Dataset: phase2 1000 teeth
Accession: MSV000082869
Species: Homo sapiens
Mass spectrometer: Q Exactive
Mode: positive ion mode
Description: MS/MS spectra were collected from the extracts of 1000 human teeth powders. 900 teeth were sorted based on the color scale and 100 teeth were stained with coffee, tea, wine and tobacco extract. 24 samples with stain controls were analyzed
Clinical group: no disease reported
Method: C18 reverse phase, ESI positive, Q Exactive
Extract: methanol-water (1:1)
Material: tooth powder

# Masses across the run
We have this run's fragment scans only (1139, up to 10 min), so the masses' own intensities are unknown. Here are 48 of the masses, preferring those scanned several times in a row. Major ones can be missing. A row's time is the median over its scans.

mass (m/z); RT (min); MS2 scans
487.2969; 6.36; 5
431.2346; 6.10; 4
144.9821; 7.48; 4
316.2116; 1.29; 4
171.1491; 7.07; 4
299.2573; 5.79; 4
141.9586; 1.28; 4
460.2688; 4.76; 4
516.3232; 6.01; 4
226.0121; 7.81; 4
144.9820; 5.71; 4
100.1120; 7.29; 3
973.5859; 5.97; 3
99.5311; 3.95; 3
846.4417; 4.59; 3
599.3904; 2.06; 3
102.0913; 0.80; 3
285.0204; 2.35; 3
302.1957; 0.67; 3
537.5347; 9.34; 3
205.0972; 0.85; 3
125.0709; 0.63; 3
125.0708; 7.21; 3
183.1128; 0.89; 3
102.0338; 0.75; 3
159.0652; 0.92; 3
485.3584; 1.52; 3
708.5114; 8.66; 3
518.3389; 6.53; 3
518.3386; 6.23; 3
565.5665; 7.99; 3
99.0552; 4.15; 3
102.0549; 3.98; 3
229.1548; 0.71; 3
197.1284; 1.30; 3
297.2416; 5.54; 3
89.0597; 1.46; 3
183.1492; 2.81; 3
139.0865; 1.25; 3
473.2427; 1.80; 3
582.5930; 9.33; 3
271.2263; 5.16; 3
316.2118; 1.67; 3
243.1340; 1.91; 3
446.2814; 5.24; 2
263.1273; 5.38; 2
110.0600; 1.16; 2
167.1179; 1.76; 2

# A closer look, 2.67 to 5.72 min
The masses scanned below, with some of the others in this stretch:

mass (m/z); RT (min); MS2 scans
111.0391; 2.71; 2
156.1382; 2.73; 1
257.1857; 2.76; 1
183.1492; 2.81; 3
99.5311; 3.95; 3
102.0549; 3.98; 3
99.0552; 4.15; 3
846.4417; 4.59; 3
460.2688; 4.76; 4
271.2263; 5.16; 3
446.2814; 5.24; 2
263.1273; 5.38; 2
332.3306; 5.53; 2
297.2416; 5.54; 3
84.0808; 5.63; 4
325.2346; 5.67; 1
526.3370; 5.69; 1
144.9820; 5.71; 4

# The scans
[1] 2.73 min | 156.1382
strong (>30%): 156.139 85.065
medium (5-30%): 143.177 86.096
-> C9H18NO+; most likely C9H17NO as [M+H]+. No structure assigned. Confidence 0.88.
Peaks:
  156.139: C9H18NO+ (precursor)
  86.096: C5H12N+ (loss of C4H6O)
  85.065: C5H9O+ (loss of C4H9N)
Possible structures for C9H17NO [M+H]+ (probability):
  C=CN(CC)CCCC(C)=O (in silico): 7%
  5-pyrrolidin-1-ylpentan-2-one, CC(=O)CCCN1CCCC1: 5%
  5-(cyclobutylamino)pentan-2-one, CC(=O)CCCNC1CCC1: 5%
  other: 83%

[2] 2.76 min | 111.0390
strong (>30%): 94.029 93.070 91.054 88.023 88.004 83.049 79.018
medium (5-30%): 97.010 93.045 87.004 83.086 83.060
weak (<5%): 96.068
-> No formula scored well. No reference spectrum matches.

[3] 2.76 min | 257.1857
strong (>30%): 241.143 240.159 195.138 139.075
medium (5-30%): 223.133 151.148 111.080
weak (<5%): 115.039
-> C13H25N2O3+; most likely C13H21NO3 as [M+NH4]+. No structure assigned. Confidence 0.83.
Peaks:
  240.159: C13H22NO3+ (loss of NH3)
  195.138: C12H19O2+ (loss of CH6N2O)
  151.148: C11H19+ (loss of C2H6N2O3)
  139.075: C8H11O2+ (loss of C5H14N2O)
  111.080: C7H11O+ (loss of C6H14N2O2)

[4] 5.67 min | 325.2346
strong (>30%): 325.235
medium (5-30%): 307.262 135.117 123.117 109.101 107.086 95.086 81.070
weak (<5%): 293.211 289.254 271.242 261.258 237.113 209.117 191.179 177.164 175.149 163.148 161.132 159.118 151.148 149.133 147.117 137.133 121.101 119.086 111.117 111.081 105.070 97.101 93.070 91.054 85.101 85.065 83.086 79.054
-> By mass alone: 123.117 C9H15+, 121.101 C9H13+, 119.086 C9H11+, 111.117 C8H15+, 111.081 C7H11O+, 109.101 C8H13+, 107.086 C8H11+, 105.070 C8H9+, 97.101 C7H13+, 95.086 C7H11+, 93.070 C7H9+, 91.054 C7H7+, 85.101 C6H13+, 85.065 C5H9O+, 83.086 C6H11+, 81.070 C6H9+, 79.054 C6H7+. No formula scored well. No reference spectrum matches.

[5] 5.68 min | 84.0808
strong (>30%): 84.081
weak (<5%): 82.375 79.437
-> Ion formula probably C5H10N+. A better scan would help confirm this.

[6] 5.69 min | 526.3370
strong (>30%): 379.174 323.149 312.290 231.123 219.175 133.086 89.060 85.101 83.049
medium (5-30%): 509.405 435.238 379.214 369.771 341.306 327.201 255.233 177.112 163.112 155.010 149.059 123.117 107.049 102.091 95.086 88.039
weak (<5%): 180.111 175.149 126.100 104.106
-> Ion formula probably C28H48NO8+. A better scan would help confirm this. Confidence 0.78.
Peaks:
  341.306: C21H41O3+ (loss of C7H7NO5)
  327.201: C14H31O8+ (loss of C14H17N)
  323.149: C17H23O6+
  312.290: C19H38NO2+
  255.233: C16H31O2+
  231.123: C11H19O5+
  219.175: C15H23O+
  175.149: C13H19+
  163.112: C11H15O+
  149.059: C9H9O2+
  123.117: C9H15+
  107.049: C7H7O+
  95.086: C7H11+
  85.101: C6H13+
  83.049: C5H7O+

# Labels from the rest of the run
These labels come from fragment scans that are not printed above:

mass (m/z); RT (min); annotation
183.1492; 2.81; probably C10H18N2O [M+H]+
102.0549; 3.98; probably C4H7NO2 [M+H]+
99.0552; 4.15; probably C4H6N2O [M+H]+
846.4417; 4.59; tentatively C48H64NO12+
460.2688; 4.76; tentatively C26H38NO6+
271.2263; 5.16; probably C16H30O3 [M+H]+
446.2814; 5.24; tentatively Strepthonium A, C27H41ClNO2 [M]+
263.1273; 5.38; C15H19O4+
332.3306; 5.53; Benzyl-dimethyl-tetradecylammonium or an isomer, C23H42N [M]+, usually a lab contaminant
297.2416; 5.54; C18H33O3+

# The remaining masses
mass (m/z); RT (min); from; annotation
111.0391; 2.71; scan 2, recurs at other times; unassigned (perhaps background, or a peak's tail)
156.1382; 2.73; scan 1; probably C9H17NO [M+H]+
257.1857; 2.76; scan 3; probably C13H21NO3 [M+NH4]+
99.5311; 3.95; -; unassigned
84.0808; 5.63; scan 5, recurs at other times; tentatively C5H10N+ (perhaps background, or a peak's tail)
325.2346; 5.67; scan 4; unassigned
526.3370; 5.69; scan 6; tentatively C28H48NO8+
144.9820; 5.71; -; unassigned